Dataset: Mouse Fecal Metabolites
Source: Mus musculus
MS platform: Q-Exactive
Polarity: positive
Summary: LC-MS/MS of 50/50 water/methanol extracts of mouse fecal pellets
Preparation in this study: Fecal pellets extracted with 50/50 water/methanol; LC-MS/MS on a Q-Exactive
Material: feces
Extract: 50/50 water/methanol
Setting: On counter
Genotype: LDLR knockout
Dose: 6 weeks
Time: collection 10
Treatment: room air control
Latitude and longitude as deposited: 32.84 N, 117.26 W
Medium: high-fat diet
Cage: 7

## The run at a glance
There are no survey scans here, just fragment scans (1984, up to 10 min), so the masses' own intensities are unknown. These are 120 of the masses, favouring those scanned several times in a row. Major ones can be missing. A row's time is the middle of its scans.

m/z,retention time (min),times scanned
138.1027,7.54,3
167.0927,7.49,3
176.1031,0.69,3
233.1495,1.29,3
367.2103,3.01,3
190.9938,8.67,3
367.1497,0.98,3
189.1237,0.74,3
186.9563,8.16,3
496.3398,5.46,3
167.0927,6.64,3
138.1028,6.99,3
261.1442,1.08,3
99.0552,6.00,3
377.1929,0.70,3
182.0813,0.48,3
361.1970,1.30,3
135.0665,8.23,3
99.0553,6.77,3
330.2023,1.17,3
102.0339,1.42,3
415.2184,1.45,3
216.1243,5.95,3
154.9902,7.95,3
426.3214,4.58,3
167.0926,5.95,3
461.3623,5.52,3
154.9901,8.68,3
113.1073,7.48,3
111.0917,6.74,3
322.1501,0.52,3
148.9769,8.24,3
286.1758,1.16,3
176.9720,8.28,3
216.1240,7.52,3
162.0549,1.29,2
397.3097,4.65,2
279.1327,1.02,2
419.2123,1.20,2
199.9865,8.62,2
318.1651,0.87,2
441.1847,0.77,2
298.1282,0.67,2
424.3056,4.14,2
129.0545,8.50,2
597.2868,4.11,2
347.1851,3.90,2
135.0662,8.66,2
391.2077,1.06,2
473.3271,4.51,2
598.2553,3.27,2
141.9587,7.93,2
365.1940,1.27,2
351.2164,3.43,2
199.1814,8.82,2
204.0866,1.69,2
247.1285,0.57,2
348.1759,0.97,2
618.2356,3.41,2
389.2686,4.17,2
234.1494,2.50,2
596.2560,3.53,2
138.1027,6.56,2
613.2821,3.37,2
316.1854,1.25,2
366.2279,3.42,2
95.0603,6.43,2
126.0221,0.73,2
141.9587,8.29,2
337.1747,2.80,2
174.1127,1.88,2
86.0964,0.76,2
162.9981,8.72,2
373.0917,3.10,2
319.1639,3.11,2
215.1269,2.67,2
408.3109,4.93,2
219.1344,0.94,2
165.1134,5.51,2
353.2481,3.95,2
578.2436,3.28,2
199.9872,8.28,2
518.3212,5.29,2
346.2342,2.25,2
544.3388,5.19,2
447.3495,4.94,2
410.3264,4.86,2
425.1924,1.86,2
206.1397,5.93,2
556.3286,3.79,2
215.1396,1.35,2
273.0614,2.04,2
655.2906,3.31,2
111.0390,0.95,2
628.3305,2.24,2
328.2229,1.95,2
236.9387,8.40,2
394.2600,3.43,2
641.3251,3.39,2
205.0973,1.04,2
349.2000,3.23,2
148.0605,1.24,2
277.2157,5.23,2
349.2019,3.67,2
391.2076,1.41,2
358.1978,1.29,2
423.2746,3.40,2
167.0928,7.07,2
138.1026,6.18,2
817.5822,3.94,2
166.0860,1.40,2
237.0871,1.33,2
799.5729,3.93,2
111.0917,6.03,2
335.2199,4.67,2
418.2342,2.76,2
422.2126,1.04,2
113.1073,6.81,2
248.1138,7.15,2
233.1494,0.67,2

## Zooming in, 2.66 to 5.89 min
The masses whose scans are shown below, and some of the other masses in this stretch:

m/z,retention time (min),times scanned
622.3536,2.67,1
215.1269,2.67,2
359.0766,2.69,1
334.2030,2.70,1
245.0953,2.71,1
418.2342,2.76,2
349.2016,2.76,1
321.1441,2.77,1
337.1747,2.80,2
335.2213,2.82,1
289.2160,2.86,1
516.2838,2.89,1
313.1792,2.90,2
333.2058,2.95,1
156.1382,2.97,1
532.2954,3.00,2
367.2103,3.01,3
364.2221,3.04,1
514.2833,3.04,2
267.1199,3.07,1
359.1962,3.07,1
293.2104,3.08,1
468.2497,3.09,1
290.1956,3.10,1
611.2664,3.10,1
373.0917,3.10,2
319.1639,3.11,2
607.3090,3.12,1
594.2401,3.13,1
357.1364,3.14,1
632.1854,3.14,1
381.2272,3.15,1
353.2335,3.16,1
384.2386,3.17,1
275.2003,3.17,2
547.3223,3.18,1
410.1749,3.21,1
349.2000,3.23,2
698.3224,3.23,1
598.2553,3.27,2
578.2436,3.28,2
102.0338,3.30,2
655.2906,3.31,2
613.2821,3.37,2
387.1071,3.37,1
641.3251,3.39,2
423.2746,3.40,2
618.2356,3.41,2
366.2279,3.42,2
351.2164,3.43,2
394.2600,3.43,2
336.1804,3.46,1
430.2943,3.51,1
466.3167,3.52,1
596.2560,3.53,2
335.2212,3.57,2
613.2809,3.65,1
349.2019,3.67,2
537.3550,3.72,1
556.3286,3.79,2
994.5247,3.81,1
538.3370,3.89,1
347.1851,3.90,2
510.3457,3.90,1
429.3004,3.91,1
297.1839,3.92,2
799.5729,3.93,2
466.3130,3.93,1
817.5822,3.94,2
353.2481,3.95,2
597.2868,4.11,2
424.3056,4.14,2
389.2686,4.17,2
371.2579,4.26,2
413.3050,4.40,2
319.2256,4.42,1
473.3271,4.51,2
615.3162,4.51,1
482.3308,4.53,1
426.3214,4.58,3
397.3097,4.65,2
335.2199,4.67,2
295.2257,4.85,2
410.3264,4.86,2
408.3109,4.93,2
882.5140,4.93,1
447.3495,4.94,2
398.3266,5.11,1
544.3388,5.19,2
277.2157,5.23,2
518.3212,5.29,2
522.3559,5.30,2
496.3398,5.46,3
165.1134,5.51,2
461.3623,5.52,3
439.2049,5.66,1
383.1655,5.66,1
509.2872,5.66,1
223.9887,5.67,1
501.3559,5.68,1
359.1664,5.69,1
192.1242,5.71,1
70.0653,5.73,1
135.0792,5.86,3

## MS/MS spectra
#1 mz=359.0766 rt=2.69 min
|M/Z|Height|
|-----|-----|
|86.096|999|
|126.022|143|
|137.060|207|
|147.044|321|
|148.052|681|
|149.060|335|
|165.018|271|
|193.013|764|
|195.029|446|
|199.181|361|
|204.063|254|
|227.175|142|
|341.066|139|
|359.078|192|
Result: Precursor loses H2O to 341.066. Small ions: 86.096 C5H12N+.

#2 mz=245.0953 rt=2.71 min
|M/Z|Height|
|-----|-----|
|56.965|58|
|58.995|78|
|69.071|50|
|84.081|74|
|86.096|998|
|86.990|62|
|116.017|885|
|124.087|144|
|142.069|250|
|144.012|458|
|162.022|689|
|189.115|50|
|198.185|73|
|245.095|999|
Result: Ion formula probably C10H17N2O3S+. Estimated probability 0.65. Class: Carboxylic acids and derivatives.
Ranked candidates for C10H18N2O4S [M+H-H2O]+:
CCCCC(=O)NC(CS)C(=O)NCC(=O)O (in silico) (0.12)
other (0.88)
Peak assignments:
58.995 = C2H3S+
69.071 = C5H9+
84.081 = C5H10N+
86.096 = C5H12N+
86.990 = C3H3OS+
116.017 = C4H6NOS+
142.069 = C7H12NS+
144.012 = C5H6NO2S+
162.022 = C5H8NO3S+ (C5H9N lost)
245.095 = C10H17N2O3S+ precursor

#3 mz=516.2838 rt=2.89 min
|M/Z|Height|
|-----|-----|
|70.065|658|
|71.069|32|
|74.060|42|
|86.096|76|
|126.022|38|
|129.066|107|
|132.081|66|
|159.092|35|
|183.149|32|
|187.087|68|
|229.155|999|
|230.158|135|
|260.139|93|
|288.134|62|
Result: C26H38N5O6+; most likely C26H37N5O6 as [M+H]+. No structure assigned. Estimated probability 0.97.
Ranked candidates for C26H37N5O6 [M+H]+:
CCC(C)C(NC(=O)C1CCCN1C(=O)C(Cc1c[nH]c2ccccc12)NC(=O)C(N)C(C)O)C(=O)O (in silico) (0.09)
CC(C)CC(NC(=O)C1CCCN1C(=O)C(Cc1c[nH]c2ccccc12)NC(=O)C(N)C(C)O)C(=O)O (in silico) (0.04)
other (0.87)
Peak assignments:
70.065 = C4H8N+
74.060 = C3H8NO+
86.096 = C5H12N+
129.066 = C5H9N2O2+
132.081 = C9H10N+
187.087 = C11H11N2O+
229.155 = C11H21N2O3+
260.139 = C14H18N3O2+
288.134 = C15H18N3O3+

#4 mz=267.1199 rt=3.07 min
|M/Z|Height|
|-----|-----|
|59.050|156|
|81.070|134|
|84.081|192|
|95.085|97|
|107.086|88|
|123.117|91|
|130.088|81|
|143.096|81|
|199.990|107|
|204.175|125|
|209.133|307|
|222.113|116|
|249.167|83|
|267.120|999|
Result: Small ions: 123.117 C9H15+, 107.086 C8H11+, 95.085 C7H11+, 84.081 C5H10N+, 81.070 C6H9+, 59.050 C3H7O+.

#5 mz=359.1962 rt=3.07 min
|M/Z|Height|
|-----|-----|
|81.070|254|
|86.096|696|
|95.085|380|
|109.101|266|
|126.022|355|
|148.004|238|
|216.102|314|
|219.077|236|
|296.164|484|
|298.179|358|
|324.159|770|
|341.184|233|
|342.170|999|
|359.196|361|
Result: The ion is C20H27N2O4+. Estimated probability 0.98.
Peak assignments:
81.070 = C6H9+
86.096 = C5H12N+
95.085 = C7H11+
109.101 = C8H13+
216.102 = C13H14NO2+
219.077 = C11H11N2O3+
296.164 = C19H22NO2+ (CH5NO2 lost)
298.179 = C19H24NO2+ (CH3NO2 lost)
324.159 = C20H22NO3+ (H2O + NH3 lost)
341.184 = C20H25N2O3+ (H2O lost)
342.170 = C20H24NO4+ (NH3 lost)
359.196 = C20H27N2O4+ precursor

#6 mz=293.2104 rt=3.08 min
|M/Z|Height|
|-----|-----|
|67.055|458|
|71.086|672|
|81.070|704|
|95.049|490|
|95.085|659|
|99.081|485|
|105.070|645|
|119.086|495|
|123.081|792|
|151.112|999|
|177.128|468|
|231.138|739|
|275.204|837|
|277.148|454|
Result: Small ions: 119.086 C9H11+, 105.070 C8H9+, 95.085 C7H11+, 81.070 C6H9+, 71.086 C5H11+, 67.055 C5H7+.

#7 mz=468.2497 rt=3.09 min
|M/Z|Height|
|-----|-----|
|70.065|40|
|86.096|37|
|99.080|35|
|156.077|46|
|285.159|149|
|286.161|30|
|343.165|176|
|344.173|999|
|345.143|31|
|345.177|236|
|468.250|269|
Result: Ion formula probably C26H34N3O5+. This spectrum alone may not be enough to confirm it. Estimated probability 0.68.
Peak assignments:
156.077 = C6H10N3O2+
285.159 = C17H21N2O2+
343.165 = C19H23N2O4+
344.173 = C19H24N2O4+•
468.250 = C26H34N3O5+ precursor

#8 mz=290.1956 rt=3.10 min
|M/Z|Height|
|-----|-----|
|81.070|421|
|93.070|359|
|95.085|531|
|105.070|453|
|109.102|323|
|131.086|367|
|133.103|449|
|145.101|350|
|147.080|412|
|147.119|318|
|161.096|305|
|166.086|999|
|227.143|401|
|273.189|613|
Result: Ion formula probably C14H28NO5+. A better scan would help confirm this.

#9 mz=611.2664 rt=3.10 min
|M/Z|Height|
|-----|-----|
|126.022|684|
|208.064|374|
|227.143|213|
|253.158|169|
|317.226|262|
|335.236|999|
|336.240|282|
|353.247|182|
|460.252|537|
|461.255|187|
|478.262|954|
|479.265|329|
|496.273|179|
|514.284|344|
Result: C26H47N2O10S2+; most likely C26H43NO10S2 as [M+NH4]+. No structure assigned. Estimated probability 0.84. Class: Steroids and steroid derivatives.
Peak assignments:
126.022 = C2H8NO3S+
208.064 = C7H14NO4S+
227.143 = C16H19O+
496.273 = C23H46NO6S2+
514.284 = C26H44NO7S+ (H3NO3S lost)

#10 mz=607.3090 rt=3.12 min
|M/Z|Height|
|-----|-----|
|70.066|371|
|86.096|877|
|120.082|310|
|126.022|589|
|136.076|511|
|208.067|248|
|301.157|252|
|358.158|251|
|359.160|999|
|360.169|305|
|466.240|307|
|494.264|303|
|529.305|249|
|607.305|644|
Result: Small ions: 86.096 C5H12N+, 70.066 C4H8N+.

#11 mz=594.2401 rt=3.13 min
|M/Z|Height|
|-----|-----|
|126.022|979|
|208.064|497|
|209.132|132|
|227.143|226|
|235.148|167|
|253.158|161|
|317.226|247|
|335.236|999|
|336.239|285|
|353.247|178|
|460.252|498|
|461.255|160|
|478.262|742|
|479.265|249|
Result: Comes out with scan 9, and together they fit one molecule, C26H43NO10S2, as [M+NH4]+ there and [M+H]+ here. The ion is then C26H44NO10S2+.
Ranked candidates for C26H43NO10S2 [M+H]+:
CC(CCC(=O)NCCS(=O)(=O)O)C1CCC2C3C(=O)CC4CC(OS(=O)(=O)O)CCC4(C)C3CC(O)C12C (in silico) (0.04)
CC(CCC(=O)NCCS(=O)(=O)O)C1CCC2C3C(OS(=O)(=O)O)CC4CC(=O)CCC4(C)C3CC(O)C12C (in silico) (0.03)
CC(CCC(=O)NCCS(=O)(=O)O)C1CCC2C3C(O)CC4CC(=O)CCC4(C)C3CC(OS(=O)(=O)O)C12C (in silico) (0.03)
other (0.90)
Peak assignments:
126.022 = C2H8NO3S+
208.064 = C7H14NO4S+
209.132 = C16H17+
227.143 = C16H19O+
235.148 = C18H19+
253.158 = C18H21O+
317.226 = C24H29+
335.236 = C24H31O+
353.247 = C24H33O2+
460.252 = C22H38NO9+

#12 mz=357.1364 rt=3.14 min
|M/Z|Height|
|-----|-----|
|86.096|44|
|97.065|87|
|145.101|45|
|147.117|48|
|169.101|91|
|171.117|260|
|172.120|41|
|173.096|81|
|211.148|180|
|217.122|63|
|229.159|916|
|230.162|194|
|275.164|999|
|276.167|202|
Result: Candidate ion formulas, none certain: C13H27ClN2O5P+ 0.09. Small ions: 171.117 C13H15+, 169.101 C13H13+.

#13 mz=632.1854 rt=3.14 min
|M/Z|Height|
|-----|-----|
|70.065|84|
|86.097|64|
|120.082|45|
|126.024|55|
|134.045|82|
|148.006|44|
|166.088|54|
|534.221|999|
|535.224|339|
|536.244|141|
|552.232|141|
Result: Precursor loses SO3 to 552.232. Small ions: 86.097 C5H12N+, 70.065 C4H8N+.

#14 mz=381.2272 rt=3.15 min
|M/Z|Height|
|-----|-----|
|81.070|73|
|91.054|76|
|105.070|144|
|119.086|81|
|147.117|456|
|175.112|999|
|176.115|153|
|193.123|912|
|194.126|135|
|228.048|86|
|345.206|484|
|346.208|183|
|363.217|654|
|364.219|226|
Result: C21H33O6+; most likely C21H32O6 as [M+H]+. No structure assigned. Estimated probability 0.75.
Peak assignments:
81.070 = C6H9+
91.054 = C7H7+
105.070 = C8H9+
119.086 = C9H11+
147.117 = C11H15+
175.112 = C12H15O+
193.123 = C12H17O2+
345.206 = C21H29O4+ (2 H2O lost)
363.217 = C21H31O5+ (H2O lost)

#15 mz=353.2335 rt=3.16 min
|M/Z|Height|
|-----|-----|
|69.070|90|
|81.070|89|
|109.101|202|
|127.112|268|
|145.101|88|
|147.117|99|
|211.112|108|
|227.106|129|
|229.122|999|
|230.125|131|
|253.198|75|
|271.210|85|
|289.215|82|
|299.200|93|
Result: The ion is C20H33O5+. A better scan would help confirm this. Some main peaks are unassigned, so the spectrum may be mixed.

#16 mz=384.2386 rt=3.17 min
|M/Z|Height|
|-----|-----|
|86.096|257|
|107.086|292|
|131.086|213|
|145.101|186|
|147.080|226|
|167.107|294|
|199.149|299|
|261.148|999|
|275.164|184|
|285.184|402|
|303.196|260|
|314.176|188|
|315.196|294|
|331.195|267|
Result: The ion is C20H34NO6+. Estimated probability 0.98.
Peak assignments:
107.086 = C8H11+
131.086 = C10H11+
145.101 = C11H13+
147.080 = C10H11O+
167.107 = C10H15O2+
199.149 = C15H19+
275.164 = C17H23O3+
285.184 = C19H25O2+
303.196 = C19H27O3+
314.176 = C19H24NO3+

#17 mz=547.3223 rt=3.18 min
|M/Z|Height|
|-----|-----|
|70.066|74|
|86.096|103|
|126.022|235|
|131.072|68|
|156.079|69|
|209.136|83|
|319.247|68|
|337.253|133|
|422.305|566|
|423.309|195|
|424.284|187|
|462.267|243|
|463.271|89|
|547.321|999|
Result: Ion formula probably C30H47N2O5S+. Estimated probability 0.69.
Peak assignments:
70.066 = C4H8N+
86.096 = C5H12N+
126.022 = C2H8NO3S+
131.072 = C9H9N+•
209.136 = C13H21S+
422.305 = C28H40NO2+
424.284 = C27H38NO3+
462.267 = C26H40NO4S+ (C4H7NO lost)
547.321 = C30H47N2O5S+ precursor

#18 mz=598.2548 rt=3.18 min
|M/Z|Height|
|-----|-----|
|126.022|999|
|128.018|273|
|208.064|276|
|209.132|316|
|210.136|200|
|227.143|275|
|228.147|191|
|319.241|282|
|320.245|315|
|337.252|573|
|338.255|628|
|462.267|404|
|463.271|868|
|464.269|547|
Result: Not annotated.

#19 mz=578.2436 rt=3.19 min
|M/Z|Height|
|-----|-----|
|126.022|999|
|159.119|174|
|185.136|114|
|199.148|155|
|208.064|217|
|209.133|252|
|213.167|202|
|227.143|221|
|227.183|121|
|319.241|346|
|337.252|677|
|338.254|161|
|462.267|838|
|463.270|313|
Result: Tentatively 3-Sulfocholyltaurine, CC(CCC(=O)NCCS(=O)(=O)O)C1CCC2C3C(O)CC4CC(OS(=O)(=O)O)CCC4(C)C3CC(O)C12C or a related isomer (C26H45NO10S2, [M+H-H2O]+). Estimated probability 0.52.
Ranked candidates:
3-Sulfocholyltaurine, CC(CCC(=O)NCCS(=O)(=O)O)C1CCC2C3C(O)CC4CC(OS(=O)(=O)O)CCC4(C)C3CC(O)C12C as [M+H-H2O]+ (0.20)
CC(CCC(=O)NCCS(=O)(=O)O)C1CCC2C3C(OS(=O)(=O)O)CC4CC(O)CCC4(C)C3CC(O)C12C as [M+H-H2O]+ (0.07)
CC(CCC(=O)NCCS(=O)(=O)O)C1CCC2C3C(O)C=C4CC(OS(=O)(=O)O)CCC4(C)C3CCC12C as [M+H]+ (0.06)
other (0.67)
Peak assignments:
126.022 = C2H8NO3S+
185.136 = C11H21S+
199.148 = C15H19+
208.064 = C7H14NO4S+
209.133 = C16H17+
213.167 = C13H25S+
227.143 = C16H19O+
227.183 = C14H27S+
319.241 = C24H31+
337.252 = C24H33O+
462.267 = C22H40NO9+

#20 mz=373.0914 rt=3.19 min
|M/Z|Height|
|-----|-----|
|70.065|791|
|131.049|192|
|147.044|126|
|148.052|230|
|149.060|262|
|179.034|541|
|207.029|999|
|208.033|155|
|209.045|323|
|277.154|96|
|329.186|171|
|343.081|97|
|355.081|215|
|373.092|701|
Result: Candidate ion formulas, none certain: C11H21N2O10S+ 0.31. Precursor loses H2O to 355.081. Small ions: 70.065 C4H8N+.

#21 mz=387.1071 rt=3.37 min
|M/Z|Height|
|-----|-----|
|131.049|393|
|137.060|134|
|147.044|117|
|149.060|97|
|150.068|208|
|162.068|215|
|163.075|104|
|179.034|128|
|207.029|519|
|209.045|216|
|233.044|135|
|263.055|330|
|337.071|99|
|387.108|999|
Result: C20H19O8+; most likely C20H18O8 as [M+H]+. No structure assigned. Estimated probability 0.98.
Ranked candidates for C20H18O8 [M+H]+:
Cleomiscosin B, COc1cc(C2Oc3c(c(OC)cc4ccc(=O)oc34)OC2CO)ccc1O (0.13)
Cleomiscosin A, COc1cc(C2Oc3c(OC)cc4ccc(=O)oc4c3OC2CO)ccc1O (0.12)
other (0.75)
Peak assignments:
131.049 = C9H7O+
137.060 = C8H9O2+
147.044 = C9H7O2+
149.060 = C9H9O2+
150.068 = C9H10O2+•
162.068 = C10H10O2+•
163.075 = C10H11O2+
179.034 = C9H7O4+
207.029 = C10H7O5+
209.045 = C10H9O5+
233.044 = C12H9O5+
263.055 = C13H11O6+
337.071 = C19H13O6+
387.108 = C20H19O8+ precursor

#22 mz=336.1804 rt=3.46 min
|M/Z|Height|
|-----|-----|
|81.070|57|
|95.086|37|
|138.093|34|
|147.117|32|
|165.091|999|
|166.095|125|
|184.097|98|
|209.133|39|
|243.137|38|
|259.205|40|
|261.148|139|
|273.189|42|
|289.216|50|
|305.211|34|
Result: The ion is C18H26NO5+. Estimated probability 1.00.
Peak assignments:
81.070 = C6H9+
165.091 = C10H13O2+
184.097 = C9H14NO3+
261.148 = C16H21O3+ (C2H5NO2 lost)

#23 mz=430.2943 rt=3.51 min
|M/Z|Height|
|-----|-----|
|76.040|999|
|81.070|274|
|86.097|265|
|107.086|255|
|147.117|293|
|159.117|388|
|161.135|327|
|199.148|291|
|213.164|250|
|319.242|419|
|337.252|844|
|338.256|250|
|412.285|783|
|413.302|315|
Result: The ion is C26H40NO4+. Estimated probability 1.00.
Peak assignments:
76.040 = C2H6NO2+
81.070 = C6H9+
86.097 = C5H12N+
107.086 = C8H11+
147.117 = C11H15+
159.117 = C12H15+
199.148 = C15H19+
213.164 = C16H21+
319.242 = C24H31+
337.252 = C24H33O+ (C2H7NO3 lost)
412.285 = C26H38NO3+ (H2O lost)

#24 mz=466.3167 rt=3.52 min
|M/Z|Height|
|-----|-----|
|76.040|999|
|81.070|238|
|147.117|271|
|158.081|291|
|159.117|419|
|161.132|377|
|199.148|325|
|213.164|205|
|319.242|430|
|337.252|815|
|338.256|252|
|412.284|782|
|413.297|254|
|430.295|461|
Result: Tentatively glycohyocholic acid, CC(CCC(=O)NCC(=O)O)C1CCC2C3C(O)C(O)C4CC(O)CCC4(C)C3CCC12C (C26H43NO6, [M+H]+). Estimated probability 0.67.
Ranked candidates for C26H43NO6 [M+H]+:
glycohyocholic acid, CC(CCC(=O)NCC(=O)O)C1CCC2C3C(O)C(O)C4CC(O)CCC4(C)C3CCC12C (0.67)
other (0.33)
Peak assignments:
76.040 = C2H6NO2+
81.070 = C6H9+
147.117 = C11H15+
158.081 = C7H12NO3+
159.117 = C12H15+
161.132 = C12H17+
199.148 = C15H19+
213.164 = C16H21+
319.242 = C24H31+
337.252 = C24H33O+
412.284 = C26H38NO3+ (3 H2O lost)
430.295 = C26H40NO4+ (2 H2O lost)

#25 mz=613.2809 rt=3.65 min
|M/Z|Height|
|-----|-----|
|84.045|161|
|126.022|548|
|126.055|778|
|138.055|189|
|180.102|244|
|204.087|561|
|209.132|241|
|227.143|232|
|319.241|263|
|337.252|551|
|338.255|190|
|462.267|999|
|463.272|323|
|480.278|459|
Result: C26H49N2O10S2+; most likely C26H45NO10S2 as [M+NH4]+. No structure assigned. Estimated probability 0.71.
Ranked candidates for C26H45NO10S2 [M+NH4]+:
3-Sulfocholyltaurine, CC(CCC(=O)NCCS(=O)(=O)O)C1CCC2C3C(O)CC4CC(OS(=O)(=O)O)CCC4(C)C3CC(O)C12C (0.08)
CC(CCC(=O)NCCS(=O)(=O)O)C1CCC2C3C(OS(=O)(=O)O)CC4CC(O)CCC4(C)C3CC(O)C12C (0.06)
other (0.86)
Peak assignments:
84.045 = C4H6NO+
126.022 = C2H8NO3S+
126.055 = C6H8NO2+
138.055 = C7H8NO2+
180.102 = C10H14NO2+
227.143 = C16H19O+
462.267 = C22H40NO9+
480.278 = C22H42NO10+

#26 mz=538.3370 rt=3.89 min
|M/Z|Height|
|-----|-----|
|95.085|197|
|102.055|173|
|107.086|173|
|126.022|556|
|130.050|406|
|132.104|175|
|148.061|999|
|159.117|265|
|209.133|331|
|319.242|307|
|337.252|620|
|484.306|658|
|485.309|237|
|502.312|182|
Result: Formula C29H47NO8, ion [M+H]+. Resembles Glu-CA (CC(CCC(=O)NC(CCC(=O)O)C(=O)O)C1CCC2C3C(O)CC4CC(O)CCC4(C)C3CC(O)C12C) but not peak for peak; possibly an isomer. The isomer Glu-aMCA (CC(CCC(=O)NC(CCC(=O)O)C(=O)O)C1CCC2C3C(O)C(O)C4CC(O)CCC4(C)C3CCC12C) fits about as well.
Peak assignments:
95.085 = C7H11+
102.055 = C4H8NO2+
107.086 = C8H11+
130.050 = C5H8NO3+
148.061 = C5H10NO4+
159.117 = C12H15+
209.133 = C16H17+
484.306 = C29H42NO5+ (3 H2O lost)

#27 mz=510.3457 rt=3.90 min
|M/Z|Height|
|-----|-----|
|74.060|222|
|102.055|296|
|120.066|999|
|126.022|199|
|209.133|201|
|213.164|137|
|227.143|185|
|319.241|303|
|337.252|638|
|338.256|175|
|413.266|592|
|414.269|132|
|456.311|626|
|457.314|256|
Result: Tentative: Thr-CA (C28H47NO7, [M+H]+), CC(O)C(NC(=O)CCC(C)C1CCC2C3C(O)CC4CC(O)CCC4(C)C3CC(O)C12C)C(=O)O, or a close isomer. The isomer Thr-bMCA (CC(O)C(NC(=O)CCC(C)C1CCC2C3C(O)C(O)C4CC(O)CCC4(C)C3CCC12C)C(=O)O) fits about as well.
Peak assignments:
102.055 = C4H8NO2+
120.066 = C4H10NO3+
209.133 = C16H17+
213.164 = C16H21+
227.143 = C16H19O+
456.311 = C28H42NO4+ (3 H2O lost)

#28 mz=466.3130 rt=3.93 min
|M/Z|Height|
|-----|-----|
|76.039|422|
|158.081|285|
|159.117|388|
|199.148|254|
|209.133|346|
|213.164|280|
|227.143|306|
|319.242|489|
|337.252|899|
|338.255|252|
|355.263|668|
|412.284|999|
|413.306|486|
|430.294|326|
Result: [M+H]+ of C26H43NO6. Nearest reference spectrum glycocholic acid, CC(CCC(=O)NCC(=O)O)C1CCC2C3C(O)CC4CC(O)CCC4(C)C3CC(O)C12C; the fit is partial, so an isomer is as likely.
Peak assignments:
76.039 = C2H6NO2+
158.081 = C7H12NO3+
159.117 = C12H15+
199.148 = C15H19+
209.133 = C16H17+
213.164 = C16H21+
227.143 = C16H19O+
319.242 = C24H31+
337.252 = C24H33O+
355.263 = C24H35O2+
412.284 = C26H38NO3+ (3 H2O lost)
430.294 = C26H40NO4+ (2 H2O lost)

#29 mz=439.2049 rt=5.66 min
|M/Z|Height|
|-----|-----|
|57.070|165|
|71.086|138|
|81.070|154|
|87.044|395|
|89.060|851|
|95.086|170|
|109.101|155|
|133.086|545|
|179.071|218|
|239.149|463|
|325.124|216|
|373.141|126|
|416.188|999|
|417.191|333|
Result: Small ions: 109.101 C8H13+, 95.086 C7H11+, 89.060 C4H9O2+, 87.044 C4H7O2+, 81.070 C6H9+, 71.086 C5H11+, 57.070 C4H9+.

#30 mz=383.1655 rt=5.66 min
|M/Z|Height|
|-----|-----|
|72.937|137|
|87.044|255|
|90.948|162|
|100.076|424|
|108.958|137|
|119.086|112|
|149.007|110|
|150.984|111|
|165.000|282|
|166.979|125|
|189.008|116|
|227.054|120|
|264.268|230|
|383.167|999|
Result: Probably not a sample metabolite as such: iron adduct ion, FeC14H35N2O4S+. Estimated probability 0.77.

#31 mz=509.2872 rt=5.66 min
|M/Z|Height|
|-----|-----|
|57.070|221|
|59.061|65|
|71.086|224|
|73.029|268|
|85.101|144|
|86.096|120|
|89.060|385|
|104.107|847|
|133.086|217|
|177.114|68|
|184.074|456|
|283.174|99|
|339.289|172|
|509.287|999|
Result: Small ions: 104.107 C5H14NO+, 89.060 C4H9O2+, 86.096 C5H12N+, 85.101 C6H13+, 73.029 C3H5O2+, 71.086 C5H11+, 59.061 C2H7N2+, 57.070 C4H9+.

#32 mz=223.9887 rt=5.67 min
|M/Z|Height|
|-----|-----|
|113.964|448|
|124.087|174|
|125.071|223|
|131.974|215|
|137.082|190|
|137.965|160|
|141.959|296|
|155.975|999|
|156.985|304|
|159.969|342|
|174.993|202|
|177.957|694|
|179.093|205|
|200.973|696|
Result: Likely inorganic or metal-containing ion. Estimated probability 0.80.

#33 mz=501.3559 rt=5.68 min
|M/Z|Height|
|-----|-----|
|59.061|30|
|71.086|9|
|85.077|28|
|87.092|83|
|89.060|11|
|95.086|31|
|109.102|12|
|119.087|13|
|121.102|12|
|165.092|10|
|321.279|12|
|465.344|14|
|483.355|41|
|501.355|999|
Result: The ion is C29H50NaO5+. A better scan would help confirm this.

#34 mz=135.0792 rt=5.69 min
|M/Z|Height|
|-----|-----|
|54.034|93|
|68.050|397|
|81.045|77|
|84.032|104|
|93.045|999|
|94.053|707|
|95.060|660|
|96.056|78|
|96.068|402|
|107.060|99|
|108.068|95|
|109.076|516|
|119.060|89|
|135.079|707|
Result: Small ions: 107.060 C6H7N2+, 95.060 C5H7N2+, 93.045 C5H5N2+, 81.045 C4H5N2+, 68.050 C4H6N+.

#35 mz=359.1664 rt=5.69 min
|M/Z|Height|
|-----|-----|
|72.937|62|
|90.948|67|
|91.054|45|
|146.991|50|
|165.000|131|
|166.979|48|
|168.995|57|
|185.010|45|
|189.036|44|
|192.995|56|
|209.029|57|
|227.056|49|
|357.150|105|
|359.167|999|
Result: Probably not a sample metabolite as such: iron adduct ion, FeC17H34NOCl+. A better scan would help confirm this. Estimated probability 0.80.

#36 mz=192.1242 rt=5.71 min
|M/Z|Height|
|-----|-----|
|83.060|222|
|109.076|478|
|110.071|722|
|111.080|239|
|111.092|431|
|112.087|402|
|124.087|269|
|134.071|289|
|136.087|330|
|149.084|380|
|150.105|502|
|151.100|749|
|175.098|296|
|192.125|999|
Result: The ion is C9H14N5+. Estimated probability 0.96.
Peak assignments:
83.060 = C4H7N2+
109.076 = C6H9N2+ (C3H5N3 lost)
110.071 = C5H8N3+ (C4H6N2 lost)
111.092 = C6H11N2+ (C3H3N3 lost)
112.087 = C5H10N3+ (C4H4N2 lost)
124.087 = C6H10N3+ (C3H4N2 lost)
134.071 = C7H8N3+ (C2H6N2 lost)
136.087 = C7H10N3+ (C2H4N2 lost)
175.098 = C9H11N4+ (NH3 lost)
192.125 = C9H14N5+ precursor

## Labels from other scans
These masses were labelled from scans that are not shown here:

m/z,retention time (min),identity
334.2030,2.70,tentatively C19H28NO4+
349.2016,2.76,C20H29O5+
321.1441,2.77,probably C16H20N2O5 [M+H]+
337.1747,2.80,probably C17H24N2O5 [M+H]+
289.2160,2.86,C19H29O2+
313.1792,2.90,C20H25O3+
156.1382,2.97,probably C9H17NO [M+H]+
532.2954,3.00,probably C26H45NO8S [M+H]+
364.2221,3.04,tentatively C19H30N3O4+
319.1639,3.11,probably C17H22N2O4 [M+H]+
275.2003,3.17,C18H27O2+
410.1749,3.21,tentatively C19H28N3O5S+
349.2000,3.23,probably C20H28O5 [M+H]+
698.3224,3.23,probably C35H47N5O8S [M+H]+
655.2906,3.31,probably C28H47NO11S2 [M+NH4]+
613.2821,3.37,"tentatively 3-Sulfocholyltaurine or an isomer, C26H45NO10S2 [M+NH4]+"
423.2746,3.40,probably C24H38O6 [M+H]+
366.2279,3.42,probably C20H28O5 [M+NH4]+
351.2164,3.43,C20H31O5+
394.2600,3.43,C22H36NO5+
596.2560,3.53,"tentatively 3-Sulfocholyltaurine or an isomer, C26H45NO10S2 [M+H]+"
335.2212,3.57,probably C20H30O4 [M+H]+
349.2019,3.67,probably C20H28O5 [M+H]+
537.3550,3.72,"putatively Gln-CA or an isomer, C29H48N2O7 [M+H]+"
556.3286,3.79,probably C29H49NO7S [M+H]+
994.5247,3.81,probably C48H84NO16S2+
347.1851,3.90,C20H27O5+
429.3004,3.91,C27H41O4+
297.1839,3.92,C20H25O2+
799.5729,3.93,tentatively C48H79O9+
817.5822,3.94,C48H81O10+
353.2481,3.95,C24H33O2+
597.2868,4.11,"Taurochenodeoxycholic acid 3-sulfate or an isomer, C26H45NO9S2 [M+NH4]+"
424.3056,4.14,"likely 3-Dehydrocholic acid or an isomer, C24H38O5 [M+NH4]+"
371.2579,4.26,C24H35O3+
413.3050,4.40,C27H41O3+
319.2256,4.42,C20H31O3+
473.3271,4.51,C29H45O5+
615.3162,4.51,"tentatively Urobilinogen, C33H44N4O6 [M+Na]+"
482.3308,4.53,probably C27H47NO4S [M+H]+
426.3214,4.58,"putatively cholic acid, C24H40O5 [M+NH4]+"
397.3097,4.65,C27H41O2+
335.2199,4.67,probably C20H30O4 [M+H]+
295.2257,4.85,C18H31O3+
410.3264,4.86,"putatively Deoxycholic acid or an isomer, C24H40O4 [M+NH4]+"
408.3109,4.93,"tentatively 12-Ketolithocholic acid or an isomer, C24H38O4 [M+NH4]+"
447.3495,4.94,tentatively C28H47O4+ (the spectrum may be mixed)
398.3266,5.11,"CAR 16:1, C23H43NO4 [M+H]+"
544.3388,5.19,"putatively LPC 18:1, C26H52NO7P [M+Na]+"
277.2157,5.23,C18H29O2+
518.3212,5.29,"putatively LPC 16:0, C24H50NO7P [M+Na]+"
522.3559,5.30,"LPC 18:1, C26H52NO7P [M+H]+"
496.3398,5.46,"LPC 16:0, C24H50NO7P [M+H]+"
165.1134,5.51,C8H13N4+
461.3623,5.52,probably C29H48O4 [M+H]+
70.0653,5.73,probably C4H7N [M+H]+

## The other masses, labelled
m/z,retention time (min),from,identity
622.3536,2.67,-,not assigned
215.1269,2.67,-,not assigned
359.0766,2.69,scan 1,not assigned
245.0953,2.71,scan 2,tentatively C10H17N2O3S+
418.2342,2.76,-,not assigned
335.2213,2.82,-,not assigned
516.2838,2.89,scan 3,probably C26H37N5O6 [M+H]+
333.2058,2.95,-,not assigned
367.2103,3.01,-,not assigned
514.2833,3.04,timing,probably [M+H-H2O]+ of the molecule that gives 532.2954 (C26H45NO8S)
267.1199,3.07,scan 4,not assigned
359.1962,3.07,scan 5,C20H27N2O4+
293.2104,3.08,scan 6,not assigned
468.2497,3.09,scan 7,tentatively C26H34N3O5+
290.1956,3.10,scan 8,tentatively C14H28NO5+
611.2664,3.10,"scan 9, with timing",probably [M+NH4]+ of the molecule that gives 594.2401 (C26H43NO10S2)
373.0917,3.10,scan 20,not assigned
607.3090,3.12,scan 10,not assigned
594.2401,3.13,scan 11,probably C26H43NO10S2 [M+H]+
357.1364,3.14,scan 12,not assigned
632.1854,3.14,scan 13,not assigned
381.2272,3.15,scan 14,probably C21H32O6 [M+H]+
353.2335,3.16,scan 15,probably C20H33O5+ (the spectrum may be mixed)
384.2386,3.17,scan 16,C20H34NO6+
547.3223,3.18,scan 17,tentatively C30H47N2O5S+
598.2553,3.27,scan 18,not assigned
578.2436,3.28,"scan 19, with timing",probably [M+H-H2O]+ of the molecule that gives 613.2821 (tentatively 3-Sulfocholyltaurine or an isomer)
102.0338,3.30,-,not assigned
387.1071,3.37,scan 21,probably C20H18O8 [M+H]+
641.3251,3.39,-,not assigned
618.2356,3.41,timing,probably [M+Na]+ of the molecule that gives 613.2821 (tentatively 3-Sulfocholyltaurine or an isomer)
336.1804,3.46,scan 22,C18H26NO5+
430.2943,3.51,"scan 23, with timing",probably [M+H-2H2O]+ of the molecule that gives 466.3167 (tentatively glycohyocholic acid)
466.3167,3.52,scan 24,"tentatively glycohyocholic acid, C26H43NO6 [M+H]+"
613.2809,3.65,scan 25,probably C26H45NO10S2 [M+NH4]+
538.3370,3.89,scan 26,"tentatively Glu-CA or an isomer, C29H47NO8 [M+H]+"
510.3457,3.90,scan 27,"tentatively Thr-CA or an isomer, C28H47NO7 [M+H]+"
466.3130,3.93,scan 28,"tentatively glycocholic acid or an isomer, C26H43NO6 [M+H]+"
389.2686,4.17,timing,probably [M+H-H2O]+ of the molecule that gives 424.3056 (likely 3-Dehydrocholic acid or an isomer)
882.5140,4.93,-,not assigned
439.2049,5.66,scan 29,not assigned
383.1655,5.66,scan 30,probably an iron adduct ion
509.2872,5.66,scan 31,not assigned
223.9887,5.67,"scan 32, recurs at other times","probably an inorganic or metal-containing ion (perhaps background, or a peak's tail)"
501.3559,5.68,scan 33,probably C29H50NaO5+
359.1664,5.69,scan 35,probably an iron adduct ion
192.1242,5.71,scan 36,C9H14N5+
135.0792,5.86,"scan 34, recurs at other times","not assigned (perhaps background, or a peak's tail)"

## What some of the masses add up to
- At 3.00 min, 2 masses probably come from one molecule, C26H45NO8S: 532.2954 [M+H]+ and 514.2833 [M+H-H2O]+.
- At 3.13 min, 2 masses probably come from one molecule, C26H43NO10S2: 594.2401 [M+H]+ and 611.2664 [M+NH4]+.
- At 3.37 min, 3 masses probably come from one molecule, tentatively 3-Sulfocholyltaurine or an isomer (C26H45NO10S2): 613.2821 [M+NH4]+, 618.2356 [M+Na]+ and 578.2436 [M+H-H2O]+.
- At 3.52 min, 2 masses probably come from one molecule, tentatively glycohyocholic acid (C26H43NO6): 466.3167 [M+H]+ and 430.2943 [M+H-2H2O]+.
- At 4.14 min, 2 masses probably come from one molecule, likely 3-Dehydrocholic acid or an isomer (C24H38O5): 424.3056 [M+NH4]+ and 389.2686 [M+H-H2O]+.